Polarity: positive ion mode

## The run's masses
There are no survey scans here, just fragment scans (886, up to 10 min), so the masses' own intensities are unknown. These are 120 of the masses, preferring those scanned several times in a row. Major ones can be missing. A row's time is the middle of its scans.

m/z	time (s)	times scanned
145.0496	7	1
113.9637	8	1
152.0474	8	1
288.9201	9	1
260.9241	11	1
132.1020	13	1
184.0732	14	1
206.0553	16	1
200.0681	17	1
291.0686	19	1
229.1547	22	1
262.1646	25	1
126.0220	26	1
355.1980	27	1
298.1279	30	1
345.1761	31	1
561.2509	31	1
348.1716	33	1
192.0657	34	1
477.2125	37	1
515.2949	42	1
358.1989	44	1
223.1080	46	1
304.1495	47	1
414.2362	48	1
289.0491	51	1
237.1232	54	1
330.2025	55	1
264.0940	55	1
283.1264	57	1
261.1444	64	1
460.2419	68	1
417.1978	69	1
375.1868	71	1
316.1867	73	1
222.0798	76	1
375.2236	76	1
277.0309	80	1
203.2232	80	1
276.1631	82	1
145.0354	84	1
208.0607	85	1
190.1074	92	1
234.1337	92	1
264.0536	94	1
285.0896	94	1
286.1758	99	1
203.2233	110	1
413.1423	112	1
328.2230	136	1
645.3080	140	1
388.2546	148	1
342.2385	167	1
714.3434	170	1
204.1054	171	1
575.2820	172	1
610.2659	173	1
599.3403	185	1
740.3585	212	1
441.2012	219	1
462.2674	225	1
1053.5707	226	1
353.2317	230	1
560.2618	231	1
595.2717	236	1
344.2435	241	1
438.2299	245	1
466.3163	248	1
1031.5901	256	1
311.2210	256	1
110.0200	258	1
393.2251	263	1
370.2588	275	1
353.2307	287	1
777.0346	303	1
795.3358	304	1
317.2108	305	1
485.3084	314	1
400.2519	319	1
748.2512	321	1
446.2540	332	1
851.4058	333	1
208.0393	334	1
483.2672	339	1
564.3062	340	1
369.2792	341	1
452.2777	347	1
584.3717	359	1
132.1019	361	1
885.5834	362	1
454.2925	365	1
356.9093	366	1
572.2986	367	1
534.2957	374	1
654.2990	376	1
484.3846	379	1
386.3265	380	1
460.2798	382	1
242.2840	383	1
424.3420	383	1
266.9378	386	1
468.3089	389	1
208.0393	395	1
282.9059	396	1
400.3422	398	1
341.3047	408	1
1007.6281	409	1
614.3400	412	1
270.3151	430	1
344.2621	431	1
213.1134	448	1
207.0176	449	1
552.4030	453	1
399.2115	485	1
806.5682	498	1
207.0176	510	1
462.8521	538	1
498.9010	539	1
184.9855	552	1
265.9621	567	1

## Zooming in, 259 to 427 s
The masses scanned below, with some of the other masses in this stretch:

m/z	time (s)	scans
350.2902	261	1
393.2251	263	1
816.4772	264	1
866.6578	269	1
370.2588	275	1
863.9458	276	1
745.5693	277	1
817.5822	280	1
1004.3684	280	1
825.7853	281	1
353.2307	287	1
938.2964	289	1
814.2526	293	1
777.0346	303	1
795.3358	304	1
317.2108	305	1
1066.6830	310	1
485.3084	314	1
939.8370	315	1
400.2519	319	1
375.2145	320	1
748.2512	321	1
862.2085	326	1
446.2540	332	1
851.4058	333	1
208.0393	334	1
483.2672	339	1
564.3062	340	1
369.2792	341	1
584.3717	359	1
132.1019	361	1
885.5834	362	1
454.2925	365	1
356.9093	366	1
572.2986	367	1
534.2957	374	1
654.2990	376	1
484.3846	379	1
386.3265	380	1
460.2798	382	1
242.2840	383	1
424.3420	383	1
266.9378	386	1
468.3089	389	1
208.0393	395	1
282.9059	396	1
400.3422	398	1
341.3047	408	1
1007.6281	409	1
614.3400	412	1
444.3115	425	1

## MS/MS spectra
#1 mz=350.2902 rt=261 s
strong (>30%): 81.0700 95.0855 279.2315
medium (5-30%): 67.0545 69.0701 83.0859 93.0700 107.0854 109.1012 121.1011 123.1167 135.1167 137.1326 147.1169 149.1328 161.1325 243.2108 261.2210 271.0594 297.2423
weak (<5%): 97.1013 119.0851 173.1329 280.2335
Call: Ion C18H40NO5+, likely [M+NH4]+ of C18H36O5; structure open. Likely class: Fatty Acyls.
Structure candidates for C18H36O5 [M+NH4]+, most likely first: Isophloionolic acid, O=C(O)CCCCCCCC(O)C(O)CCCCCCCCO, p=0.19; other, p=0.81
Assigned peaks: 67.0545 = C5H7+; 69.0701 = C5H9+; 81.0700 = C6H9+; 83.0859 = C6H11+; 93.0700 = C7H9+; 95.0855 = C7H11+; 97.1013 = C7H13+; 107.0854 = C8H11+; 109.1012 = C8H13+; 119.0851 = C9H11+; 121.1011 = C9H13+; 123.1167 = C9H15+; 135.1167 = C10H15+; 137.1326 = C10H17+; 147.1169 = C11H15+; 149.1328 = C11H17+; 161.1325 = C12H17+; 261.2210 = C18H29O+; 279.2315 = C18H31O2+; 297.2423 = C18H33O3+

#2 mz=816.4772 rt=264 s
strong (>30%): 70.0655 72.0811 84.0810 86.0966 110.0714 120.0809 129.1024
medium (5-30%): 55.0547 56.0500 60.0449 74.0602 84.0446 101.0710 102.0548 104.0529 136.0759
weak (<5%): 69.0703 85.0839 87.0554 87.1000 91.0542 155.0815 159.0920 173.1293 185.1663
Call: Low-mass fragments fit 136.0759 C8H10NO+, 129.1024 C6H13N2O+, 120.0809 C8H10N+, 110.0714 C5H8N3+, 102.0548 C4H8NO2+, 101.0710 C4H9N2O+, 86.0966 C5H12N+, 84.0810 C5H10N+, 84.0446 C4H6NO+, 74.0602 C3H8NO+, 72.0811 C4H10N+, 70.0655 C4H8N+, 60.0449 C2H6NO+, 56.0500 C3H6N+, 55.0547 C4H7+. No formula scored well. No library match.

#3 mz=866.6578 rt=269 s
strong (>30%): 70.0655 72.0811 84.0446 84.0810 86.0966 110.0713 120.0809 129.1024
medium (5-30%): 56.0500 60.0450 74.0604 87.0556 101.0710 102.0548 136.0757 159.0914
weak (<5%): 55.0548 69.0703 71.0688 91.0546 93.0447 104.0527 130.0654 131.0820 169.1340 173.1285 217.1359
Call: Low-mass fragments fit 159.0914 C10H11N2+, 136.0757 C8H10NO+, 129.1024 C6H13N2O+, 120.0809 C8H10N+, 110.0713 C5H8N3+, 102.0548 C4H8NO2+, 101.0710 C4H9N2O+, 87.0556 C3H7N2O+, 86.0966 C5H12N+, 84.0810 C5H10N+, 84.0446 C4H6NO+, 74.0604 C3H8NO+, 72.0811 C4H10N+, 70.0655 C4H8N+, 60.0450 C2H6NO+, 56.0500 C3H6N+. No formula scored well. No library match.

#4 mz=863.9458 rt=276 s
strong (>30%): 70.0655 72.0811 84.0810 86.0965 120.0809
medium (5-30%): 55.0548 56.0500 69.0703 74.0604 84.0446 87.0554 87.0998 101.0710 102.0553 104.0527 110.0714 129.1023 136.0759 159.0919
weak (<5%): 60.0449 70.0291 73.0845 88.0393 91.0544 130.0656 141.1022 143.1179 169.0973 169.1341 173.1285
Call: Low-mass fragments fit 159.0919 C10H11N2+, 136.0759 C8H10NO+, 129.1023 C6H13N2O+, 120.0809 C8H10N+, 110.0714 C5H8N3+, 102.0553 C4H8NO2+, 101.0710 C4H9N2O+, 87.0554 C3H7N2O+, 86.0965 C5H12N+, 84.0810 C5H10N+, 84.0446 C4H6NO+, 74.0604 C3H8NO+, 72.0811 C4H10N+, 70.0655 C4H8N+, 69.0703 C5H9+, 56.0500 C3H6N+, 55.0548 C4H7+. No formula scored well. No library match.

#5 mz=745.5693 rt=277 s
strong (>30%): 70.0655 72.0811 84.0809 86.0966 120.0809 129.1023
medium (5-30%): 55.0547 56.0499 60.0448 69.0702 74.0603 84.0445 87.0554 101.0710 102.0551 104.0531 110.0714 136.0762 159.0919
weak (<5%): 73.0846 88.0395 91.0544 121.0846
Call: Low-mass fragments fit 159.0919 C10H11N2+, 136.0762 C8H10NO+, 129.1023 C6H13N2O+, 120.0809 C8H10N+, 110.0714 C5H8N3+, 102.0551 C4H8NO2+, 101.0710 C4H9N2O+, 87.0554 C3H7N2O+, 86.0966 C5H12N+, 84.0809 C5H10N+, 84.0445 C4H6NO+, 74.0603 C3H8NO+, 72.0811 C4H10N+, 70.0655 C4H8N+, 69.0702 C5H9+, 60.0448 C2H6NO+, 56.0499 C3H6N+, 55.0547 C4H7+. No formula scored well. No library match.

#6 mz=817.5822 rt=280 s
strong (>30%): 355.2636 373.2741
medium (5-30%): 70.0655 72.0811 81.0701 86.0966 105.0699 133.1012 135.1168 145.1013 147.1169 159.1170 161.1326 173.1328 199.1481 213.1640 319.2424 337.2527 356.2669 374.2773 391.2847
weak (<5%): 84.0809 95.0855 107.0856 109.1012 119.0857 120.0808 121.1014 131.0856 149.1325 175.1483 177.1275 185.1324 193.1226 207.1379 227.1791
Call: Level 2: Muricholic acid | C24H40O5 | [2M+H]+ | CC(CCC(=O)O)C1CCC2C3C(O)C(O)C4CC(O)CCC4(C)C3CCC12C. Class: Lipids and lipid-like molecules / Steroids and steroid derivatives.
Assigned peaks: 81.0701 = C6H9+; 95.0855 = C7H11+; 105.0699 = C8H9+; 107.0856 = C8H11+; 109.1012 = C8H13+; 119.0857 = C9H11+; 121.1014 = C9H13+; 131.0856 = C10H11+; 133.1012 = C10H13+; 135.1168 = C10H15+; 145.1013 = C11H13+; 147.1169 = C11H15+; 149.1325 = C11H17+; 159.1170 = C12H15+; 161.1326 = C12H17+; 173.1328 = C13H17+; 175.1483 = C13H19+; 177.1275 = C12H17O+; 185.1324 = C14H17+; 193.1226 = C12H17O2+; 199.1481 = C15H19+; 207.1379 = C13H19O2+; 213.1640 = C16H21+; 227.1791 = C17H23+; 319.2424 = C24H31+; 337.2527 = C24H33O+; 355.2636 = C24H35O2+; 373.2741 = C24H37O3+; 391.2847 = C24H39O4+

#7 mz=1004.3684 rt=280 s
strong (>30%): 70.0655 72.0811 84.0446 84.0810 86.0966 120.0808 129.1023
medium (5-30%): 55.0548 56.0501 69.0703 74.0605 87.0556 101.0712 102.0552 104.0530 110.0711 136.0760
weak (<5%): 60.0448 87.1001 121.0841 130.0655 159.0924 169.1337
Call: Low-mass fragments fit 136.0760 C8H10NO+, 129.1023 C6H13N2O+, 120.0808 C8H10N+, 110.0711 C5H8N3+, 102.0552 C4H8NO2+, 101.0712 C4H9N2O+, 87.0556 C3H7N2O+, 86.0966 C5H12N+, 84.0810 C5H10N+, 84.0446 C4H6NO+, 74.0605 C3H8NO+, 72.0811 C4H10N+, 70.0655 C4H8N+, 69.0703 C5H9+, 56.0501 C3H6N+, 55.0548 C4H7+. No formula scored well. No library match.

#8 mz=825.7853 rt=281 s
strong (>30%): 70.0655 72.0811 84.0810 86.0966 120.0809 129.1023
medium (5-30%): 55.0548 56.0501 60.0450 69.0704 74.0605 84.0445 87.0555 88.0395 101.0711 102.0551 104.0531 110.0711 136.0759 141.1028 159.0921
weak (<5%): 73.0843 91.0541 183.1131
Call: Low-mass fragments fit 159.0921 C10H11N2+, 141.1028 C7H13N2O+, 136.0759 C8H10NO+, 129.1023 C6H13N2O+, 120.0809 C8H10N+, 110.0711 C5H8N3+, 102.0551 C4H8NO2+, 101.0711 C4H9N2O+, 88.0395 C3H6NO2+, 87.0555 C3H7N2O+, 86.0966 C5H12N+, 84.0810 C5H10N+, 84.0445 C4H6NO+, 74.0605 C3H8NO+, 72.0811 C4H10N+, 70.0655 C4H8N+, 69.0704 C5H9+, 60.0450 C2H6NO+, 56.0501 C3H6N+, 55.0548 C4H7+. No formula scored well. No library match.

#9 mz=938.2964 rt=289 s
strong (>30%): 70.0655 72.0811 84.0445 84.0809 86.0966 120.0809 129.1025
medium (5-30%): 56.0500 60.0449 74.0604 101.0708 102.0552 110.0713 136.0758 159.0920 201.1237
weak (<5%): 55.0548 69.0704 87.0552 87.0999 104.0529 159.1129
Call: Low-mass fragments fit 159.0920 C10H11N2+, 136.0758 C8H10NO+, 129.1025 C6H13N2O+, 120.0809 C8H10N+, 110.0713 C5H8N3+, 102.0552 C4H8NO2+, 101.0708 C4H9N2O+, 86.0966 C5H12N+, 84.0809 C5H10N+, 84.0445 C4H6NO+, 74.0604 C3H8NO+, 72.0811 C4H10N+, 70.0655 C4H8N+, 60.0449 C2H6NO+, 56.0500 C3H6N+. No formula scored well. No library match.

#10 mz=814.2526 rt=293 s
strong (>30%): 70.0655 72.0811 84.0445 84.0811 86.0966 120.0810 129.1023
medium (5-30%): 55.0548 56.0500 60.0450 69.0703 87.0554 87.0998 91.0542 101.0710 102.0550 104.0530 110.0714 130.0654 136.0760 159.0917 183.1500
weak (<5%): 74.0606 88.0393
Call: Low-mass fragments fit 159.0917 C10H11N2+, 136.0760 C8H10NO+, 130.0654 C9H8N+, 129.1023 C6H13N2O+, 120.0810 C8H10N+, 110.0714 C5H8N3+, 102.0550 C4H8NO2+, 101.0710 C4H9N2O+, 91.0542 C7H7+, 87.0554 C3H7N2O+, 86.0966 C5H12N+, 84.0811 C5H10N+, 84.0445 C4H6NO+, 72.0811 C4H10N+, 70.0655 C4H8N+, 69.0703 C5H9+, 60.0450 C2H6NO+, 56.0500 C3H6N+, 55.0548 C4H7+. No formula scored well. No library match.

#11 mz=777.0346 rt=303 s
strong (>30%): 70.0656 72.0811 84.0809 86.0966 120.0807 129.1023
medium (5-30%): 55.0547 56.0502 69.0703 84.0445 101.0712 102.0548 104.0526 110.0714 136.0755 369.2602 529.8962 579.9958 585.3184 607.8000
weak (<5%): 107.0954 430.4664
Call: Low-mass fragments fit 136.0755 C8H10NO+, 129.1023 C6H13N2O+, 120.0807 C8H10N+, 110.0714 C5H8N3+, 102.0548 C4H8NO2+, 101.0712 C4H9N2O+, 86.0966 C5H12N+, 84.0809 C5H10N+, 84.0445 C4H6NO+, 72.0811 C4H10N+, 70.0656 C4H8N+, 69.0703 C5H9+, 55.0547 C4H7+. No formula scored well. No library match.

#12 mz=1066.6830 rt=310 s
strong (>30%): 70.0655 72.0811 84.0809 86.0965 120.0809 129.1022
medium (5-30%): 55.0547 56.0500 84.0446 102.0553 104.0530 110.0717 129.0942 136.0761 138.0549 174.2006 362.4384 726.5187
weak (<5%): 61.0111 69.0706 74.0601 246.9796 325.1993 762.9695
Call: Low-mass fragments fit 138.0549 C7H8NO2+, 136.0761 C8H10NO+, 129.1022 C6H13N2O+, 120.0809 C8H10N+, 110.0717 C5H8N3+, 102.0553 C4H8NO2+, 86.0965 C5H12N+, 84.0809 C5H10N+, 84.0446 C4H6NO+, 72.0811 C4H10N+, 70.0655 C4H8N+, 56.0500 C3H6N+, 55.0547 C4H7+. No formula scored well. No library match.

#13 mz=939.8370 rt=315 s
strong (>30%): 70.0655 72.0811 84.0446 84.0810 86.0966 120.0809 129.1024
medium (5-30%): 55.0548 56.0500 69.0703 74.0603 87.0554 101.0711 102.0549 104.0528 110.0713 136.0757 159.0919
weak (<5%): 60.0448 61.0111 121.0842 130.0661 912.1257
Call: Low-mass fragments fit 159.0919 C10H11N2+, 136.0757 C8H10NO+, 129.1024 C6H13N2O+, 120.0809 C8H10N+, 110.0713 C5H8N3+, 102.0549 C4H8NO2+, 101.0711 C4H9N2O+, 87.0554 C3H7N2O+, 86.0966 C5H12N+, 84.0810 C5H10N+, 84.0446 C4H6NO+, 74.0603 C3H8NO+, 72.0811 C4H10N+, 70.0655 C4H8N+, 69.0703 C5H9+, 56.0500 C3H6N+, 55.0548 C4H7+. No formula scored well. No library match.

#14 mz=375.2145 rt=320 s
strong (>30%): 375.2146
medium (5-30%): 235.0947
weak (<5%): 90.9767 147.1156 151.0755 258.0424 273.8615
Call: Ion C20H32NaO5+, likely [M+Na]+ of C20H32O5; structure open.
Assigned peaks: 151.0755 = C9H11O2+; 235.0947 = C11H16NaO4+; 375.2146 = precursor

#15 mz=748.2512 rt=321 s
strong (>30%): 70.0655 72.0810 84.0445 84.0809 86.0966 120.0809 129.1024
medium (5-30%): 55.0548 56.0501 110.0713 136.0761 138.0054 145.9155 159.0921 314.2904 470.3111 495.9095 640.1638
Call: Low-mass fragments fit 159.0921 C10H11N2+, 136.0761 C8H10NO+, 129.1024 C6H13N2O+, 120.0809 C8H10N+, 110.0713 C5H8N3+, 86.0966 C5H12N+, 84.0809 C5H10N+, 84.0445 C4H6NO+, 72.0810 C4H10N+, 70.0655 C4H8N+, 56.0501 C3H6N+, 55.0548 C4H7+. No formula scored well. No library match.

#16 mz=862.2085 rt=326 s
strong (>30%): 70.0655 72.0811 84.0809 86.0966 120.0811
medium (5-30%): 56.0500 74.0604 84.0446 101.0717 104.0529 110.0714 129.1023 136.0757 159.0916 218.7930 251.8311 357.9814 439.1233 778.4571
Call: Low-mass fragments fit 159.0916 C10H11N2+, 136.0757 C8H10NO+, 129.1023 C6H13N2O+, 120.0811 C8H10N+, 110.0714 C5H8N3+, 86.0966 C5H12N+, 84.0809 C5H10N+, 84.0446 C4H6NO+, 74.0604 C3H8NO+, 72.0811 C4H10N+, 70.0655 C4H8N+, 56.0500 C3H6N+. No formula scored well. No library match.

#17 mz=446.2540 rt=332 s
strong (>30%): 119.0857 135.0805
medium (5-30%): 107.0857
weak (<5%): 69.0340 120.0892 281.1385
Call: Ion formula C25H36NO6+; adduct and structure open.
Assigned peaks: 69.0340 = C4H5O+; 107.0857 = C8H11+; 119.0857 = C9H11+; 135.0805 = C9H11O+

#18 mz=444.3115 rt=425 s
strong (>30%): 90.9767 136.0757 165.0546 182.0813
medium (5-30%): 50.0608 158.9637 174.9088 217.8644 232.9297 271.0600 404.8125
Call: Ion C27H42NO4+, likely [M+H]+ of C27H41NO4; structure open. Likely class: Carboxylic acids and derivatives.
Assigned peaks: 136.0757 = C8H10NO+; 165.0546 = C9H9O3+; 182.0813 = C9H12NO3+

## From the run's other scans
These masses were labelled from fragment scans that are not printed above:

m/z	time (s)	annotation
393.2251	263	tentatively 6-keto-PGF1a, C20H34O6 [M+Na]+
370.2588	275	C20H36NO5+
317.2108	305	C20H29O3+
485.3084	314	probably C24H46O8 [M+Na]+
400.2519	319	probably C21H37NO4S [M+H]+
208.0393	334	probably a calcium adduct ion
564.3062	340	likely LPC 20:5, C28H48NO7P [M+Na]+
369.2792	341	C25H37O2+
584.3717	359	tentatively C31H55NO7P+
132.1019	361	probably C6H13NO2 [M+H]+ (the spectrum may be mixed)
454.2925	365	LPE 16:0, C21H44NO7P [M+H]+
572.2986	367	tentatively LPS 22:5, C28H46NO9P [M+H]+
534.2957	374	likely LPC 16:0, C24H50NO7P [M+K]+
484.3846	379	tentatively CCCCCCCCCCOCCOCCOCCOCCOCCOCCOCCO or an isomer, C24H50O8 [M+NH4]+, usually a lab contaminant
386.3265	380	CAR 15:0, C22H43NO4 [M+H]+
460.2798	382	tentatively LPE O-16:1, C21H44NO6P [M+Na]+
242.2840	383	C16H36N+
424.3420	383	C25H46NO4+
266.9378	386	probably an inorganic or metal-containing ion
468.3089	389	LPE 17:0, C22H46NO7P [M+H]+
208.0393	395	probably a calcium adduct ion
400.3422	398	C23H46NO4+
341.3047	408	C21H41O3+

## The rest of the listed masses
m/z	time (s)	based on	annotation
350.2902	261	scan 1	probably C18H36O5 [M+NH4]+
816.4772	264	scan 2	not assigned
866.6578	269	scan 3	not assigned
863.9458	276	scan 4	not assigned
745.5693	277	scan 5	not assigned
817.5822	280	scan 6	putatively Muricholic acid, C24H40O5 [2M+H]+
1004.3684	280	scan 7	not assigned
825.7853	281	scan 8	not assigned
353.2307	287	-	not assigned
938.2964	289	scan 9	not assigned
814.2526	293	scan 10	not assigned
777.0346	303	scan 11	not assigned
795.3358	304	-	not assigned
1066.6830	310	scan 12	not assigned
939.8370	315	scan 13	not assigned
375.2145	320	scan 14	probably C20H32O5 [M+Na]+
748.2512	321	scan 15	not assigned
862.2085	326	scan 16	not assigned
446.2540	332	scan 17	C25H36NO6+
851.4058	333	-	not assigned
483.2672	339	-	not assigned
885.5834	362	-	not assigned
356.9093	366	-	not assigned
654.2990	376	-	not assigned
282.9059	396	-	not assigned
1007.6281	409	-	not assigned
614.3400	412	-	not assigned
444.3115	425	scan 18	probably C27H41NO4 [M+H]+